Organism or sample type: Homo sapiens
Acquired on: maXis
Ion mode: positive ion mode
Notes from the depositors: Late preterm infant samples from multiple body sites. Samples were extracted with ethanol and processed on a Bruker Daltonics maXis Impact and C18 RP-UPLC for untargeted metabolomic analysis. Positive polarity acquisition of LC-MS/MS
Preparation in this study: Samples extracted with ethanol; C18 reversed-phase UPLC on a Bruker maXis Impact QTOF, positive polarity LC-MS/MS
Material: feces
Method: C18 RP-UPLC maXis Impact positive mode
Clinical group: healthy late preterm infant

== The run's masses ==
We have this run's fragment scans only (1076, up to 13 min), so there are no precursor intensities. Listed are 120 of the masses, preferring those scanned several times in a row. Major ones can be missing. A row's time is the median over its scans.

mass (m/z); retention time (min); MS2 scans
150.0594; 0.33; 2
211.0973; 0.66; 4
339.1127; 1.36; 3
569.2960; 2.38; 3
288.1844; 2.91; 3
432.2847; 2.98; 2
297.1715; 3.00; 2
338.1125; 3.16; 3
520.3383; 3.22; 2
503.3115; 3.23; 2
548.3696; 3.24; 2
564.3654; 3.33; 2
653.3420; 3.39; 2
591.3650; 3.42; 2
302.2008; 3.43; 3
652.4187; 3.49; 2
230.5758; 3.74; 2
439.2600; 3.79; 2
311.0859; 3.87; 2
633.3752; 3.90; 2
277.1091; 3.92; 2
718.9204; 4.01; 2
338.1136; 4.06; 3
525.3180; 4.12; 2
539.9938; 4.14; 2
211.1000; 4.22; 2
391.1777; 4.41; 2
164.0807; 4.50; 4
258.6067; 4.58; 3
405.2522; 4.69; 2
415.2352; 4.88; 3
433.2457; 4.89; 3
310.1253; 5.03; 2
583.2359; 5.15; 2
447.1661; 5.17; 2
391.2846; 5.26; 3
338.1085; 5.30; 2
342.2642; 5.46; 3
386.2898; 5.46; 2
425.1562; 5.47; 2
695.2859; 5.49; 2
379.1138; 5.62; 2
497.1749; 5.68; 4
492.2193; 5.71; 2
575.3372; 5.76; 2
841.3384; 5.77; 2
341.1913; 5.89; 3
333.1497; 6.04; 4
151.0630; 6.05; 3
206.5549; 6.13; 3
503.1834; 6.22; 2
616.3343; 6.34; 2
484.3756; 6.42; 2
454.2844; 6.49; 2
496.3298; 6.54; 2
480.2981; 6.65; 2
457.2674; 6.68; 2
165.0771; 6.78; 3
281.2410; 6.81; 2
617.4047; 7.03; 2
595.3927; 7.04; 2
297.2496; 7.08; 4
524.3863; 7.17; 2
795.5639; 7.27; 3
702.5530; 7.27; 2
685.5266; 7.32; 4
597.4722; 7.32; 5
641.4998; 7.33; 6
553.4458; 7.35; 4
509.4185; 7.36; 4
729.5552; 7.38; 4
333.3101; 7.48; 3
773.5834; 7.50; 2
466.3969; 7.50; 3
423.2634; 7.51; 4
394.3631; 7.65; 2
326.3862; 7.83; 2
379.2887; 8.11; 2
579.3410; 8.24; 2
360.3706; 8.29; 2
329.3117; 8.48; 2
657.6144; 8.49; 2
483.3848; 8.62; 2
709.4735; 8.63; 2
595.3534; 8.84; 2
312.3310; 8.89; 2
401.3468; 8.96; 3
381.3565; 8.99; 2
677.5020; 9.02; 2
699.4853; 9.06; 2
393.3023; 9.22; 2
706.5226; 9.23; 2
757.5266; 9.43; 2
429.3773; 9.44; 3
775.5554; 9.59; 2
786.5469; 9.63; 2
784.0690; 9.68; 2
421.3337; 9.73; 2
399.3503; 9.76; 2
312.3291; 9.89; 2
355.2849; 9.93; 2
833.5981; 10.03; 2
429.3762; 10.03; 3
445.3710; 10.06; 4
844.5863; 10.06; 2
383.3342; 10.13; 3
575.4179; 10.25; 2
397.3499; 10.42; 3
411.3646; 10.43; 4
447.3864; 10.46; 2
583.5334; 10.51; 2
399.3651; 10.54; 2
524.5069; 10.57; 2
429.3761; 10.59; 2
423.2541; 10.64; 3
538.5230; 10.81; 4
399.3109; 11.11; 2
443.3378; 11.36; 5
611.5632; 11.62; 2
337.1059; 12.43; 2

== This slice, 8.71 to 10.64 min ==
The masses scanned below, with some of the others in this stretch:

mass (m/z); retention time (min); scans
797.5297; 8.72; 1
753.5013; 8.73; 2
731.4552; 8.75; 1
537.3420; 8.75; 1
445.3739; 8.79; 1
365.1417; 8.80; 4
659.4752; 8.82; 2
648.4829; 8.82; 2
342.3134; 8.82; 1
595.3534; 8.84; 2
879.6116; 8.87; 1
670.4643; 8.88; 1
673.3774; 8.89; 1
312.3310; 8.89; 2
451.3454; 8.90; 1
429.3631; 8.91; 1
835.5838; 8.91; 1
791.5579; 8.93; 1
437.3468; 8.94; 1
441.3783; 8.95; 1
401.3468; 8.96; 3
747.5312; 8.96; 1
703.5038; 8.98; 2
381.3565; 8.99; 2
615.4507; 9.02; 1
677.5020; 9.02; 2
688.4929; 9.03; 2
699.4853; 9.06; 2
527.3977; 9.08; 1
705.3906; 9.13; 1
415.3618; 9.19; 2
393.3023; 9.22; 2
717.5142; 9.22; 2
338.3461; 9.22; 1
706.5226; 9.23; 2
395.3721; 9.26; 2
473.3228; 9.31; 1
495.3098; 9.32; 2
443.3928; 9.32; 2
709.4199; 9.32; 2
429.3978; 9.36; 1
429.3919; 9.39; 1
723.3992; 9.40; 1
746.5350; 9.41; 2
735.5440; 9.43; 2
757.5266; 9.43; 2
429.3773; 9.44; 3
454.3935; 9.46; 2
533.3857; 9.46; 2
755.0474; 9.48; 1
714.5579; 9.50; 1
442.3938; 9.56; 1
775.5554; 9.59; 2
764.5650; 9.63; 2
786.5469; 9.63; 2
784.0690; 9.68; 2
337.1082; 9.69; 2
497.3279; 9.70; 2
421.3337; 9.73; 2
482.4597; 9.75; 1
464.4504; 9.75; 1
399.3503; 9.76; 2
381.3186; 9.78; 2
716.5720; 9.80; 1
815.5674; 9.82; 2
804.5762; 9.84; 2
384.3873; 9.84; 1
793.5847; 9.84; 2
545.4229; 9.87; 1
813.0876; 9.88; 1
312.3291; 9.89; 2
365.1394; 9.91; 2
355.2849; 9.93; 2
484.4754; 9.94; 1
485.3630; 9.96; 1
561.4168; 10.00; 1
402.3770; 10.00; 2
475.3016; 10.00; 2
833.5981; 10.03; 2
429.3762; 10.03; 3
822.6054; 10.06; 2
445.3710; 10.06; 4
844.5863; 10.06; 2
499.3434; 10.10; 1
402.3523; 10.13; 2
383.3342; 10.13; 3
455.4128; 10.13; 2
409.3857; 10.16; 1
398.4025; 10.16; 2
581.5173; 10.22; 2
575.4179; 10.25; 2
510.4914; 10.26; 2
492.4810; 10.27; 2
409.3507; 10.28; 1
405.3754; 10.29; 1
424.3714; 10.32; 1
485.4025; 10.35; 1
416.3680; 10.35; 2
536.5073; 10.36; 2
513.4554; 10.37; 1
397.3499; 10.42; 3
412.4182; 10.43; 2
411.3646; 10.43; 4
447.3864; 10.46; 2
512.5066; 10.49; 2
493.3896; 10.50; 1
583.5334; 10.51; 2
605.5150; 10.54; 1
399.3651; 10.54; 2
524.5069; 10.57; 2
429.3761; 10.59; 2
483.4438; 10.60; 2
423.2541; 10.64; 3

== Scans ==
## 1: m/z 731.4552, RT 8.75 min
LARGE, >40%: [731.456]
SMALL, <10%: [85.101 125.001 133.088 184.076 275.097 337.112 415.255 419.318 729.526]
Fragments with one fitting formula: 85.101 C6H13+.

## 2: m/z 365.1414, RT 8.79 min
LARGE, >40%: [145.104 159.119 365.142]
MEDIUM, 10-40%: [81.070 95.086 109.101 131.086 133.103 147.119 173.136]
Best ion formula, uncertain: C22H21O5+. Estimated probability 0.64.
Peaks: 365.142 C22H21O5+ (precursor); 133.103 C10H13+; 131.086 C10H11+; 109.101 C8H13+; 95.086 C7H11+; 81.070 C6H9+

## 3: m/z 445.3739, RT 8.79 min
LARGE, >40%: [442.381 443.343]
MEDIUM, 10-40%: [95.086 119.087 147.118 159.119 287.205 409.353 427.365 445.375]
Best ion formula, uncertain: C29H49O3+. This scan alone may not settle the call.

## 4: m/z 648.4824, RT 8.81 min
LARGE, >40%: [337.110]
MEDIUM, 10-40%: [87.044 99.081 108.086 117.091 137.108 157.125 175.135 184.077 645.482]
Fragments with one fitting formula: 137.108 C8H13N2+, 87.044 C4H7O2+.

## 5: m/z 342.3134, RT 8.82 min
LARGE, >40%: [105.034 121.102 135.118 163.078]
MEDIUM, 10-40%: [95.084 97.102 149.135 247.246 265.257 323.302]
Fragments with one fitting formula: 135.118 C10H15+, 121.102 C9H13+, 97.102 C7H13+.

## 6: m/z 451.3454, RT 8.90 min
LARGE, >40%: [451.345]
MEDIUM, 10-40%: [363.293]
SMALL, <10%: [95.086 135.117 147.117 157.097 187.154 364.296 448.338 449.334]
No confident match or formula.

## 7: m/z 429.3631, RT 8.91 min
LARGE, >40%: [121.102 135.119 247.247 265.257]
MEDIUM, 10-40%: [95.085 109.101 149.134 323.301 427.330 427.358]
Fragments with one fitting formula: 149.134 C11H17+, 135.119 C10H15+, 121.102 C9H13+.

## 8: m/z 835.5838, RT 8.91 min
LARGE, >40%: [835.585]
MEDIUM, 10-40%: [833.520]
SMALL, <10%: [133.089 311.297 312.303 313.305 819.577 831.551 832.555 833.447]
Best ion formula, uncertain: C42H84NaO14+. Another ion of the same compound would help confirm this.

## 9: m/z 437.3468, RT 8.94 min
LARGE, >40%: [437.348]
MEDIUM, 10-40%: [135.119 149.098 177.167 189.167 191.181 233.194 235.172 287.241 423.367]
Candidate ion formulas, none certain: C27H49O2S+, score 0.69. Under C27H49O2S+: fragments: 287.241 C17H35OS+, 233.194 C13H29OS+, 191.181 C14H23+, 189.167 C11H25S+, 149.098 C7H17OS+, 135.119 C10H15+.

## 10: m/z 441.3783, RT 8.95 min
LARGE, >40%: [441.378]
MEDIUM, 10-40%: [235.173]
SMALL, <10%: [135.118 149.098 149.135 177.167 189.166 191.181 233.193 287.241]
Ion formula C30H49O2+; adduct and structure open. Estimated probability 1.00. Class: Prenol lipids.
Peaks: 441.378 C30H49O2+ (precursor); 191.181 C14H23+; 149.135 C11H17+; 149.098 C10H13O+; 135.118 C10H15+

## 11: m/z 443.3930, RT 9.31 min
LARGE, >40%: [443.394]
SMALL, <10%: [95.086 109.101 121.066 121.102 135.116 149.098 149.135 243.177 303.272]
Ion formula C30H51O2+; adduct and structure open. Estimated probability 0.98.
Peaks: 443.394 C30H51O2+ (precursor); 243.177 C17H23O+; 149.098 C10H13O+; 135.116 C10H15+; 121.102 C9H13+; 121.066 C8H9O+; 109.101 C8H13+; 95.086 C7H11+

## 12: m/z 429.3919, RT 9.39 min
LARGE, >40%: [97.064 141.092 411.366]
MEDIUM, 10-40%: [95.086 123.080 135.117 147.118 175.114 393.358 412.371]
Unknown.

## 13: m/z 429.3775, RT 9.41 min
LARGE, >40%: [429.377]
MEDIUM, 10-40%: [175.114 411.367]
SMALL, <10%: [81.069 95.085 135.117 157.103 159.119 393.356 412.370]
Ion formula C29H49O2+; adduct and structure open. Estimated probability 1.00. Class: Steroids and steroid derivatives.
Peaks: 429.377 C29H49O2+ (precursor); 411.367 C29H47O+ loss of H2O; 393.356 C29H45+ loss of 2 H2O; 175.114 C12H15O+; 159.119 C12H15+; 157.103 C12H13+; 135.117 C10H15+; 95.085 C7H11+; 81.069 C6H9+

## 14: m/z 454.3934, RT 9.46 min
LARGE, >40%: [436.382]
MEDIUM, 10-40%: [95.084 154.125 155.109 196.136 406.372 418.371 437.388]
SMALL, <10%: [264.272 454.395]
Ion formula C27H52NO4+; adduct and structure open. Estimated probability 1.00.
Peaks: 454.395 C27H52NO4+ (precursor); 436.382 C27H50NO3+ loss of H2O; 418.371 C27H48NO2+ loss of 2 H2O; 406.372 C26H48NO2+ loss of CH4O2; 264.272 C18H34N+; 95.084 C7H11+

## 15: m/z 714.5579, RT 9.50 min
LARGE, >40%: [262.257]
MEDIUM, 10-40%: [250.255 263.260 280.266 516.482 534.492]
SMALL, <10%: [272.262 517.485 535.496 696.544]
Ion formula C40H76NO9+; adduct and structure open. Some main peaks are unassigned, so the spectrum may be mixed.

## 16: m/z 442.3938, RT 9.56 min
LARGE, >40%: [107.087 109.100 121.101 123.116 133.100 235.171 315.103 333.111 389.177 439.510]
Best ion formula, uncertain: C26H52NO4+. This scan alone may not settle the call. Estimated probability 0.69.
Peaks: 235.171 C15H23O2+; 133.100 C10H13+; 123.116 C9H15+; 121.101 C9H13+; 109.100 C8H13+; 107.087 C8H11+

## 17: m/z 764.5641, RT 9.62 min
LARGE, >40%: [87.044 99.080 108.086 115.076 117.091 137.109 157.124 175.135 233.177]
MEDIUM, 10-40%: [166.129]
A weak lead: PC O-36:6, C44H78NO7P, [M+H]+. This scan alone may not settle the call. Estimated probability 0.68.
Peaks: 233.177 C12H25O4+; 175.135 C9H19O3+; 157.124 C9H17O2+; 117.091 C6H13O2+; 115.076 C6H11O2+; 99.080 C6H11O+; 87.044 C4H7O2+

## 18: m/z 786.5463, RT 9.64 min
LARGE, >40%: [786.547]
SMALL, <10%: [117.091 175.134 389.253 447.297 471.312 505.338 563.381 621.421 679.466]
Elutes with scan 17, and together they fit one molecule, C44H78NO7P, as [M+H]+ there and [M+Na]+ here. So this ion is probably C44H78NNaO7P+.
Peaks: 786.547 C44H78NNaO7P+ (precursor); 175.134 C9H19O3+; 117.091 C6H13O2+

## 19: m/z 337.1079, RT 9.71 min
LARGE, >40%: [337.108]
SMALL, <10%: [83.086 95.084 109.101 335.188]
Best ion formula, uncertain: C18H18NaO5+.

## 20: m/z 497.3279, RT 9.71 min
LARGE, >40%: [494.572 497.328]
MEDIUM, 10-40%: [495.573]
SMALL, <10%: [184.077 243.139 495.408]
Ion formula C29H46NaO5+; adduct and structure open. Another ion of the same compound would help confirm this.

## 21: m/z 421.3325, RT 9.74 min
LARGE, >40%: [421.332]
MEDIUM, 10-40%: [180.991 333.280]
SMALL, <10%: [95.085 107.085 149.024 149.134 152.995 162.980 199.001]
Ion formula C24H46NaO4+; adduct and structure open. Another ion of the same compound would help confirm this.

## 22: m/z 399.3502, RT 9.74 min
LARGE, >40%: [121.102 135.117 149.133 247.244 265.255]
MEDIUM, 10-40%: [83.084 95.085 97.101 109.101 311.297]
C24H47O4+; most likely C24H46O4 as [M+H]+. No structure assigned. Estimated probability 0.97.
Peaks: 311.297 C20H39O2+ loss of C4H8O2; 265.255 C18H33O+; 149.133 C11H17+; 135.117 C10H15+; 121.102 C9H13+; 109.101 C8H13+; 97.101 C7H13+; 95.085 C7H11+; 83.084 C6H11+

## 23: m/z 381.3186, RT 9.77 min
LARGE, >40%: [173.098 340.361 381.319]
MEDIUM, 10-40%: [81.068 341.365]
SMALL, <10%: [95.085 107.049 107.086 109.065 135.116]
Best ion formula, uncertain: C27H41O+.

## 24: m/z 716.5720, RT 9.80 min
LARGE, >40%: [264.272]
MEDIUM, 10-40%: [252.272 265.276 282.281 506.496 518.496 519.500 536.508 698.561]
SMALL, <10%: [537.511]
Ion formula C40H78NO9+; adduct and structure open. Estimated probability 1.00. Class: Sphingolipids.
Peaks: 698.561 C40H76NO8+ loss of H2O; 536.508 C34H66NO3+; 518.496 C34H64NO2+; 506.496 C33H64NO2+; 282.281 C18H36NO+; 252.272 C17H34N+

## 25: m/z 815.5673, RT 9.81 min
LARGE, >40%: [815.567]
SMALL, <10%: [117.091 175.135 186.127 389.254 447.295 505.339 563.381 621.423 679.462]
Best ion formula, uncertain: C46H81NaO8P+. Another ion of the same compound would help confirm this. Estimated probability 0.66.
Peaks: 175.135 C9H19O3+; 117.091 C6H13O2+

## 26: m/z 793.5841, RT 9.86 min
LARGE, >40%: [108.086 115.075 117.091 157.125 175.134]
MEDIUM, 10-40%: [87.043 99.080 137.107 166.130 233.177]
Fragments with one fitting formula: 87.043 C4H7O2+.

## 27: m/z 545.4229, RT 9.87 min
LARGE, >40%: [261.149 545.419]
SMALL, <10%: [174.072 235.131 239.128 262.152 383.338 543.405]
C32H58NaO5+; most likely C32H58O5 as [M+Na]+. No structure assigned. Estimated probability 0.85.
Candidates for C32H58O5 [M+Na]+, with the chance of each: CCCCCCCCCCCCCCCCCC(=O)OC1CCC(C)C23OC(C)C(CC(O)C12C)C3O (in silico) 0.04; CCCCCCCCCCCCCCCCCC(=O)OC1CCC(O)C2CC(=O)OC(C)CCCCC12 (in silico) 0.03; CCCCCCCCCCCCCCCCCOC1OC2OC3(C)CCC4C(C)CCC(C1C)C24OO3 (in silico) 0.03; not listed 0.90

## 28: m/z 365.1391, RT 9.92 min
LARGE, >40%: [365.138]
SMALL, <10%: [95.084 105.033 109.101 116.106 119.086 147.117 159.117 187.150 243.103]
Best ion formula, uncertain: C20H22NaO5+. This scan alone may not settle the call. Estimated probability 0.84.
Peaks: 365.138 C20H22NaO5+ (precursor); 243.103 C15H15O3+; 187.150 C14H19+; 159.117 C12H15+; 147.117 C11H15+; 119.086 C9H11+; 109.101 C8H13+

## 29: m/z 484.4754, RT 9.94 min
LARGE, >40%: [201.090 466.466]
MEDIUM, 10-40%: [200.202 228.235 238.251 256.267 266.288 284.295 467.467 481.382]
Ion formula C30H62NO3+; adduct and structure open. Estimated probability 1.00. Class: Sphingolipids.
Peaks: 466.466 C30H60NO2+ loss of H2O; 284.295 C18H38NO+; 266.288 C18H36N+; 238.251 C16H32N+; 228.235 C14H30NO+; 200.202 C12H26NO+

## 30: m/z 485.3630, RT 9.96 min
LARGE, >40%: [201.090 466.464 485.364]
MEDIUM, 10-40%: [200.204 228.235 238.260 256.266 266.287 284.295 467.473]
Unknown.

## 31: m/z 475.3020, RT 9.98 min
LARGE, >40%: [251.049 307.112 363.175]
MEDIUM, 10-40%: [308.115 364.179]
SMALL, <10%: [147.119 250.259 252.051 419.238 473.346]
C28H44O4P+; most likely C28H43O4P as [M+H]+. No structure assigned. Estimated probability 0.90. Class: Organic phosphoric acids and derivatives.
Peaks: 419.238 C24H36O4P+ loss of C4H8; 363.175 C20H28O4P+; 307.112 C16H20O4P+

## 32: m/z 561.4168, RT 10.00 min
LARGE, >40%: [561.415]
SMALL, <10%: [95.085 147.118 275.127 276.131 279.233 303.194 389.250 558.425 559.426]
No confident match or formula.

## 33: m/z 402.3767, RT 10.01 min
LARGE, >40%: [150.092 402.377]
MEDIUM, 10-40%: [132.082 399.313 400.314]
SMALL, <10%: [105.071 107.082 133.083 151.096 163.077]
C27H48NO+; most likely C27H47NO as [M+H]+. No structure assigned. This scan alone may not settle the call. Estimated probability 0.72.
Peaks: 402.377 C27H48NO+ (precursor); 150.092 C9H12NO+; 132.082 C9H10N+; 105.071 C8H9+
Candidates for C27H47NO [M+H]+, with the chance of each: N-octadecyl-3-phenylpropanamide, CCCCCCCCCCCCCCCCCCNC(=O)CCc1ccccc1 0.13; CCCCCCCCCCCCCCCCCCNC(=O)c1ccc(CC)cc1 (in silico) 0.08; not listed 0.79

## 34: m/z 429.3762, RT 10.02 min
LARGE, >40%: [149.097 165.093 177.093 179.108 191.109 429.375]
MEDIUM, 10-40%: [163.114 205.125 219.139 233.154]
Ion formula C29H49O2+; adduct and structure open. Estimated probability 0.94. Class: Prenol lipids.
Peaks: 429.375 C29H49O2+ (precursor); 233.154 C15H21O2+; 219.139 C14H19O2+; 191.109 C12H15O2+; 179.108 C11H15O2+; 177.093 C11H13O2+; 165.093 C10H13O2+; 163.114 C11H15O+; 149.097 C10H13O+

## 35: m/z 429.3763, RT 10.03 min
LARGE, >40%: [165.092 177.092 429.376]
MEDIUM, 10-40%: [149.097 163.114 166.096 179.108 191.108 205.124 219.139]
Ion formula C29H49O2+; adduct and structure open. Estimated probability 0.99. Class: Prenol lipids.
Peaks: 429.376 C29H49O2+ (precursor); 219.139 C14H19O2+; 205.124 C13H17O2+; 191.108 C12H15O2+; 179.108 C11H15O2+; 177.092 C11H13O2+; 165.092 C10H13O2+; 163.114 C11H15O+; 149.097 C10H13O+
Candidates, with the chance of each: Cc1c(C)c2c(c(C)c1O)C=CC(C)(CCCC(C)CCCC(C)CCCC(C)C)O2 as [M+H]+ 0.12; Tocopherylquinone, CC1=C(C)C(=O)C(CCC(C)(O)CCCC(C)CCCC(C)CCCC(C)C)=C(C)C1=O as [M+H-H2O]+ 0.09; Cc1c(C)c2c(c(C)c1O)CCC(C)(CCCC(C)CCCC(C)CCCC(C)(C)O)O2 as [M+H-H2O]+ 0.04; 13-hydroxy-alpha-tocopherol, Cc1c(C)c2c(c(C)c1O)CCC(C)(CCCC(C)CCCC(C)CCCC(C)CO)O2 as [M+H-H2O]+ 0.03; not listed 0.72

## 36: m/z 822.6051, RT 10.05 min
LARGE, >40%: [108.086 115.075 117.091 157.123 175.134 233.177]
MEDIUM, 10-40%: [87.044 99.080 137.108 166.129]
Fragments with one fitting formula: 87.044 C4H7O2+.

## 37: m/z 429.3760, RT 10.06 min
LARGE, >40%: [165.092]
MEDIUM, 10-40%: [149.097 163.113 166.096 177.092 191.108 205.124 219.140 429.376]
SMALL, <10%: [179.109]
C29H49O2+; most likely C29H48O2 as [M+H]+. No structure assigned. Estimated probability 0.72. Class: Prenol lipids.
Peaks: 429.376 C29H49O2+ (precursor); 219.140 C14H19O2+; 205.124 C13H17O2+; 191.108 C12H15O2+; 179.109 C11H15O2+; 177.092 C11H13O2+; 165.092 C10H13O2+; 163.113 C11H15O+; 149.097 C10H13O+

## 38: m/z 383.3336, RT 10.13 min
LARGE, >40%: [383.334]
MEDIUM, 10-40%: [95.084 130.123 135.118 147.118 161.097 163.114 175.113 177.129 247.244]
Tentatively CC(C)CCCC(C)C1CCC2C3=CC=C4CC(=O)CCC4(C)C3CCC21C (C27H42O, [M+H]+). Estimated probability 0.64. Class: Steroids and steroid derivatives.
Peaks: 383.334 C27H43O+ (precursor); 247.244 C18H31+; 177.129 C12H17O+; 175.113 C12H15O+; 161.097 C11H13O+; 147.118 C11H15+; 135.118 C10H15+; 95.084 C7H11+
Candidates for C27H42O [M+H]+, with the chance of each: CC(C)CCCC(C)C1CCC2C3=CC=C4CC(=O)CCC4(C)C3CCC21C 0.64; 3,5-cholestadien-7-one, CC(C)CCCC(C)C1CCC2C3C(=O)C=C4C=CCCC4(C)C3CCC12C 0.10; not listed 0.26

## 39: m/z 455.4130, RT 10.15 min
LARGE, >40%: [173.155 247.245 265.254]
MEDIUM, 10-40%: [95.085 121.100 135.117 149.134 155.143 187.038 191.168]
C28H55O4+; most likely C28H54O4 as [M+H]+. No structure assigned. Estimated probability 1.00. Class: Fatty Acyls.
Peaks: 265.254 C18H33O+; 247.245 C18H31+; 173.155 C10H21O2+; 155.143 C10H19O+; 149.134 C11H17+; 135.117 C10H15+; 121.100 C9H13+; 95.085 C7H11+

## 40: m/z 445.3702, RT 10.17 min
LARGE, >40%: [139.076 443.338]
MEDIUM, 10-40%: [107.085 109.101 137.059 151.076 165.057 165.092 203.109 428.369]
C29H49O3+; most likely C29H48O3 as [M+H]+. No structure assigned. Estimated probability 0.75. Class: Prenol lipids. This scan alone may not settle the call.
Peaks: 165.092 C10H13O2+; 165.057 C9H9O3+; 151.076 C9H11O2+; 139.076 C8H11O2+; 137.059 C8H9O2+; 109.101 C8H13+; 107.085 C8H11+
Candidates for C29H48O3 [M+H]+, with the chance of each: Cc1c(C)c2c(c(C)c1O)CCC(C)(CCCC(C)CCCC(C)CCCC(C)C=O)O2 (in silico) 0.06; Cc1c(C)c2c(c(C)c1O)CC(=O)C(C)(CCCC(C)CCCC(C)CCCC(C)C)O2 0.03; Cc1c(C)c2c(c(C)c1O)CCC(C)(CCCC(C)CCCC(C)CCCC1(C)CO1)O2 (in silico) 0.03; not listed 0.88

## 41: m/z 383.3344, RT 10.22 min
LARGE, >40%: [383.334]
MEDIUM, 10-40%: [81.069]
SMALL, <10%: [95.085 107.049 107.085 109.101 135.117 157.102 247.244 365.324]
Ion formula C27H43O+; adduct and structure open. Estimated probability 0.98. Class: Steroids and steroid derivatives.
Peaks: 383.334 C27H43O+ (precursor); 365.324 C27H41+ loss of H2O; 247.244 C18H31+; 157.102 C12H13+; 135.117 C10H15+; 109.101 C8H13+; 107.085 C8H11+; 107.049 C7H7O+; 95.085 C7H11+; 81.069 C6H9+
Candidates, with the chance of each: 3,5-cholestadien-7-one, CC(C)CCCC(C)C1CCC2C3C(=O)C=C4C=CCCC4(C)C3CCC12C as [M+H]+ 0.09; CC(C)CCCC(C)C1CCC2C3=CC=C4CC(=O)CCC4(C)C3CCC21C as [M+H]+ 0.09; 7-Oxocholesterol, CC(C)CCCC(C)C1CCC2C3C(=O)C=C4CC(O)CCC4(C)C3CCC12C as [M+H-H2O]+ 0.03; CC(C)CCCC(C)C1CCC2C3CC=C4CC(O)CC(O)(O)C4(C)C3CCC12C as [M+H-2H2O]+ 0.03; 4beta,7alpha-dihydroxycholesterol, CC(C)CCCC(C)C1CCC2C3C(O)C=C4C(O)C(O)CCC4(C)C3CCC12C as [M+H-2H2O]+ 0.03; not listed 0.73

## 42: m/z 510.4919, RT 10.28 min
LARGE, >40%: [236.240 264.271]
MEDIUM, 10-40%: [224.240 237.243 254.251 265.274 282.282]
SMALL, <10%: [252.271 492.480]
Level 3: Cer 32:1;O2 | C32H63NO3 | [M+H]+.
Peaks: 282.282 C18H36NO+; 264.271 C18H34N+; 254.251 C16H32NO+; 252.271 C17H34N+; 236.240 C16H30N+; 224.240 C15H30N+

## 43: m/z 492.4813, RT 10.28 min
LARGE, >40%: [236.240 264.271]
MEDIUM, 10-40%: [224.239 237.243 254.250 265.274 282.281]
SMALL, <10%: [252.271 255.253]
Appears at about the same time as scan 42, and together they fit one molecule, C32H63NO3, as [M+H]+ there and [M+H-H2O]+ here. Level 3: Cer 32:1;O2 | C32H63NO3 | [M+H-H2O]+. Sum composition; the individual chains are not resolved.
Peaks: 282.281 C18H36NO+; 264.271 C18H34N+; 254.250 C16H32NO+; 252.271 C17H34N+; 236.240 C16H30N+; 224.239 C15H30N+

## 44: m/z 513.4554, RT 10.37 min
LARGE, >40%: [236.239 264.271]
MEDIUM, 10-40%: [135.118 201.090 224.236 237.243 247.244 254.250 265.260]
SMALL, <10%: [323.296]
Fragments with one fitting formula: 135.118 C10H15+.

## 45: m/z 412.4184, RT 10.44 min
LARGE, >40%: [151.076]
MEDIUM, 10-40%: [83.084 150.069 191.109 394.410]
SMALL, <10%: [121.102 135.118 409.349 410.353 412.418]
C26H54NO2+ fits the precursor's mass; [M+H]+ of C26H53NO2. Structure not assigned.
Peaks: 412.418 C26H54NO2+ (precursor); 135.118 C10H15+; 121.102 C9H13+; 83.084 C6H11+

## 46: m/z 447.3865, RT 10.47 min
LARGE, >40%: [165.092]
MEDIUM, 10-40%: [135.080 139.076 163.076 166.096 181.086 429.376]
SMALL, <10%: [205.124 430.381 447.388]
Ion formula C29H51O3+; adduct and structure open. Estimated probability 1.00. Class: Prenol lipids.
Peaks: 447.388 C29H51O3+ (precursor); 429.376 C29H49O2+ loss of H2O; 205.124 C13H17O2+; 181.086 C10H13O3+; 165.092 C10H13O2+; 163.076 C10H11O2+; 139.076 C8H11O2+; 135.080 C9H11O+

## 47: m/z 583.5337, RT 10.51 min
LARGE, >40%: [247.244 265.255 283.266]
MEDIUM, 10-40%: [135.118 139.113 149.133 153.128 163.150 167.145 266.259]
C36H71O5+; most likely C36H70O5 as [M+H]+. No structure assigned. Estimated probability 0.94. Class: Fatty Acyls.
Peaks: 283.266 C18H35O2+; 265.255 C18H33O+; 247.244 C18H31+; 167.145 C11H19O+; 163.150 C12H19+; 153.128 C10H17O+; 149.133 C11H17+; 139.113 C9H15O+; 135.118 C10H15+
Candidates for C36H70O5 [M+H]+, with the chance of each: 12-(12-hydroxyoctadecanoyloxy)octadecanoic acid, CCCCCCC(O)CCCCCCCCCCC(=O)OC(CCCCCC)CCCCCCCCCCC(=O)O 0.13; 12-(7-hydroxyoctadecanoyloxy)octadecanoic acid, CCCCCCCCCCCC(O)CCCCCC(=O)OC(CCCCCC)CCCCCCCCCCC(=O)O 0.06; not listed 0.81

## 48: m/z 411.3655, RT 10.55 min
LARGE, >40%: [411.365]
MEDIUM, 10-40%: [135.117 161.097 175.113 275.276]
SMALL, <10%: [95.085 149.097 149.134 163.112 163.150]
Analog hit: a known compound | CC(C)CCCC(C)C1CCC2C3=CC=C4CC(=O)CCC4(C)C3CCC21C | [M+H]+ | delta +28.0313 | +C2H4. 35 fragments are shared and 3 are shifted. That gives C29H46O ([M+H]+). The formula is firmer than the structure.
Peaks: 411.365 C29H47O+ (precursor); 275.276 C20H35+; 175.113 C12H15O+; 163.150 C12H19+; 163.112 C11H15O+; 161.097 C11H13O+; 149.134 C11H17+; 149.097 C10H13O+; 135.117 C10H15+; 95.085 C7H11+

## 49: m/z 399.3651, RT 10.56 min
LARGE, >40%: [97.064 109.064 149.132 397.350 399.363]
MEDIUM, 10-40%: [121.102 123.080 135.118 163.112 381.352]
Ion formula C28H47O+; adduct and structure open. Estimated probability 0.98. Class: Steroids and steroid derivatives.
Peaks: 399.363 C28H47O+ (precursor); 381.352 C28H45+ loss of H2O; 163.112 C11H15O+; 149.132 C11H17+; 135.118 C10H15+; 123.080 C8H11O+; 121.102 C9H13+; 109.064 C7H9O+; 97.064 C6H9O+

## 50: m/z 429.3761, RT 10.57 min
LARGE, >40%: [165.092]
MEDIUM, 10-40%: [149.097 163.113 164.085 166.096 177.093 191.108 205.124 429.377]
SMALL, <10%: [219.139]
Ion formula C29H49O2+; adduct and structure open. Estimated probability 0.99. Class: Prenol lipids.
Peaks: 429.377 C29H49O2+ (precursor); 219.139 C14H19O2+; 205.124 C13H17O2+; 191.108 C12H15O2+; 177.093 C11H13O2+; 165.092 C10H13O2+; 163.113 C11H15O+; 149.097 C10H13O+
Candidates, with the chance of each: Cc1c(C)c2c(c(C)c1O)C=CC(C)(CCCC(C)CCCC(C)CCCC(C)C)O2 as [M+H]+ 0.12; Tocopherylquinone, CC1=C(C)C(=O)C(CCC(C)(O)CCCC(C)CCCC(C)CCCC(C)C)=C(C)C1=O as [M+H-H2O]+ 0.09; Cc1c(C)c2c(c(C)c1O)CCC(C)(CCCC(C)CCCC(C)CCCC(C)(C)O)O2 as [M+H-H2O]+ 0.04; 13-hydroxy-alpha-tocopherol, Cc1c(C)c2c(c(C)c1O)CCC(C)(CCCC(C)CCCC(C)CCCC(C)CO)O2 as [M+H-H2O]+ 0.03; not listed 0.72

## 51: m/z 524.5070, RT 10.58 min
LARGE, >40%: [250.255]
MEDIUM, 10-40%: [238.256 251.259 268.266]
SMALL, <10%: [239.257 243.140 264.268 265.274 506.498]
C33H66NO3+; most likely C33H65NO3 as [M+H]+. No structure assigned. Estimated probability 1.00. Class: Sphingolipids.
Peaks: 506.498 C33H64NO2+ loss of H2O; 268.266 C17H34NO+; 264.268 C18H34N+; 250.255 C17H32N+

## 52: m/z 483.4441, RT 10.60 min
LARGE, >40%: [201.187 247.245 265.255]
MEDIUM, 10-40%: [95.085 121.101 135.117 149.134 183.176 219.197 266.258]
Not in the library, but it fragments like a known compound (CCCCCCCCCCCCCCCCCCCC(OC(=O)CCCCCCCCCCC)C(=O)O) offset by -42.0470 = -C3H6. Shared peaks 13, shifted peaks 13. Formula C30H58O4, [M+H]+. Treat the relationship as a lead only.
Peaks: 265.255 C18H33O+; 247.245 C18H31+; 219.197 C12H27O3+; 201.187 C12H25O2+; 149.134 C11H17+; 135.117 C10H15+; 121.101 C9H13+

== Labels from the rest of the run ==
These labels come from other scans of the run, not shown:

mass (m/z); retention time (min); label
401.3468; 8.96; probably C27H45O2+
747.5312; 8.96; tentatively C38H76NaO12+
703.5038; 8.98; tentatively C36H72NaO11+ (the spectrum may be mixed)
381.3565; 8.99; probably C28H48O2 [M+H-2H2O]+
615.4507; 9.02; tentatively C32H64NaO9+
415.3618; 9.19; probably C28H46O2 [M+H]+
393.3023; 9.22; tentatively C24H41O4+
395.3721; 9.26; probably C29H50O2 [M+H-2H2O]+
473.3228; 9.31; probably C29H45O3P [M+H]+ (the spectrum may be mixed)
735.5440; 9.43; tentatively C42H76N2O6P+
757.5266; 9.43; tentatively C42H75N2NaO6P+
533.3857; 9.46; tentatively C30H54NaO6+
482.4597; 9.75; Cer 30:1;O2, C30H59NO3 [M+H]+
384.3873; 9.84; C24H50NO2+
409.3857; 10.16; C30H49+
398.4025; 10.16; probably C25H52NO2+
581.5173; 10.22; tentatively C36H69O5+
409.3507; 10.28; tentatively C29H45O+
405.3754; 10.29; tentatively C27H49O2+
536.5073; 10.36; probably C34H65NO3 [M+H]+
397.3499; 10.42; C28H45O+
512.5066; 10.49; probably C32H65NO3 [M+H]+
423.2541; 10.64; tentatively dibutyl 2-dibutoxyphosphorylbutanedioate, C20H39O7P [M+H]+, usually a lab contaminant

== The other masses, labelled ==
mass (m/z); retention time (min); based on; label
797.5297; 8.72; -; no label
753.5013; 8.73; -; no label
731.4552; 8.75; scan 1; no label
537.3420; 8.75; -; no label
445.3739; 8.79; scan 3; tentatively C29H49O3+
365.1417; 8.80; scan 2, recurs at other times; tentatively C22H21O5+ (perhaps background, or a peak's tail)
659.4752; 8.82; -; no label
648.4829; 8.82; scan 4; no label
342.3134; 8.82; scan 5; no label
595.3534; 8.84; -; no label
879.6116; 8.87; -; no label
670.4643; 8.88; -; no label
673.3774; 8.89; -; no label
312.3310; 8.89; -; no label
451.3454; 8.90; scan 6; no label
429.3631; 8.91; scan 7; no label
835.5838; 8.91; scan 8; tentatively C42H84NaO14+
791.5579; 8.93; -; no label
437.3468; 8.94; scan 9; no label
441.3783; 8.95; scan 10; C30H49O2+
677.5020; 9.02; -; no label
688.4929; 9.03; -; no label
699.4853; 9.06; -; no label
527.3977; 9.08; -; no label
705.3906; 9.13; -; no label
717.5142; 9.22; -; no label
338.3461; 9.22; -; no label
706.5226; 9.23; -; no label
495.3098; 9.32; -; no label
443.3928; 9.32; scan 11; C30H51O2+
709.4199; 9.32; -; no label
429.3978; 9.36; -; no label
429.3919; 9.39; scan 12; no label
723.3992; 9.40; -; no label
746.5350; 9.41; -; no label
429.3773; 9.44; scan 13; C29H49O2+
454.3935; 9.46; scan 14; C27H52NO4+
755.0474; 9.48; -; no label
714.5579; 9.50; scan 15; probably C40H76NO9+ (the spectrum may be mixed)
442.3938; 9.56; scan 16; tentatively C26H52NO4+
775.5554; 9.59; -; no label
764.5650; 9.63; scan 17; tentatively PC O-36:6, C44H78NO7P [M+H]+
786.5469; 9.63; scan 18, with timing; probably [M+Na]+ of the molecule that gives 764.5650 (tentatively PC O-36:6)
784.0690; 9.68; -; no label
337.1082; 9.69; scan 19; tentatively C18H18NaO5+
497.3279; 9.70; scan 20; probably C29H46NaO5+
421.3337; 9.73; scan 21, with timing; probably [M+Na]+ of the molecule that gives 399.3503 (C24H46O4)
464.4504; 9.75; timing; probably [M+H-H2O]+ of the molecule that gives 482.4597 (Cer 30:1;O2)
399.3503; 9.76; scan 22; probably C24H46O4 [M+H]+
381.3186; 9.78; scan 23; tentatively C27H41O+
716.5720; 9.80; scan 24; C40H78NO9+
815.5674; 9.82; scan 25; tentatively C46H81NaO8P+
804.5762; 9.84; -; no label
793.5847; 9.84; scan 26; no label
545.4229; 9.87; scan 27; probably C32H58O5 [M+Na]+
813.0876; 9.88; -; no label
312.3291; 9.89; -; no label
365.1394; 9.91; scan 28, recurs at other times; tentatively C20H22NaO5+ (perhaps background, or a peak's tail)
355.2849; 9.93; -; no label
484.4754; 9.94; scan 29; C30H62NO3+
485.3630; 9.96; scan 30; no label
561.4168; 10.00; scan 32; no label
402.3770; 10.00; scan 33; probably C27H47NO [M+H]+
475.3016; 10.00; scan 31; probably C28H43O4P [M+H]+
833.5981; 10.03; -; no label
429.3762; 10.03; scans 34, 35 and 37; probably C29H48O2 [M+H]+
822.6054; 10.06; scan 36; no label
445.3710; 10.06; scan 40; probably C29H48O3 [M+H]+
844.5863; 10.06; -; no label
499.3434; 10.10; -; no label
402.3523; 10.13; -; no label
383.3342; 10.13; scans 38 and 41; tentatively CC(C)CCCC(C)C1CCC2C3=CC=C4CC(=O)CCC4(C)C3CCC21C, C27H42O [M+H]+
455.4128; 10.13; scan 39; probably C28H54O4 [M+H]+
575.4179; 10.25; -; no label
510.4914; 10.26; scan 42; Cer 32:1;O2, C32H63NO3 [M+H]+
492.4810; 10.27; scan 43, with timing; probably [M+H-H2O]+ of the molecule that gives 510.4914 (Cer 32:1;O2)
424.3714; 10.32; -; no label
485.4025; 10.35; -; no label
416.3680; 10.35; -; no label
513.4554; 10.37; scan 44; no label
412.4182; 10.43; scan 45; probably C26H53NO2 [M+H]+
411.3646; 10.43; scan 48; probably C29H46O [M+H]+
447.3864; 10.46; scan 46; C29H51O3+
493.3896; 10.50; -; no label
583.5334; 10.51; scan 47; probably C36H70O5 [M+H]+
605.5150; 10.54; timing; probably [M+Na]+ of the molecule that gives 583.5334 (C36H70O5)
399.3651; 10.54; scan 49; C28H47O+
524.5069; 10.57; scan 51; probably C33H65NO3 [M+H]+
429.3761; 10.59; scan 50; C29H49O2+
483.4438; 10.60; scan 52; probably C30H58O4 [M+H]+

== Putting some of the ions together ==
- At 9.63 min, 2 masses probably come from one molecule, tentatively PC O-36:6 (C44H78NO7P): 764.5650 [M+H]+ and 786.5469 [M+Na]+.
- At 9.75 min, 2 masses probably come from one molecule, Cer 30:1;O2 (C30H59NO3): 482.4597 [M+H]+ and 464.4504 [M+H-H2O]+.
- At 9.76 min, 2 masses probably come from one molecule, C24H46O4: 399.3503 [M+H]+ and 421.3337 [M+Na]+.
- At 10.26 min, 2 masses probably come from one molecule, Cer 32:1;O2 (C32H63NO3): 510.4914 [M+H]+ and 492.4810 [M+H-H2O]+.
- At 10.51 min, 2 masses probably come from one molecule, C36H70O5: 583.5334 [M+H]+ and 605.5150 [M+Na]+.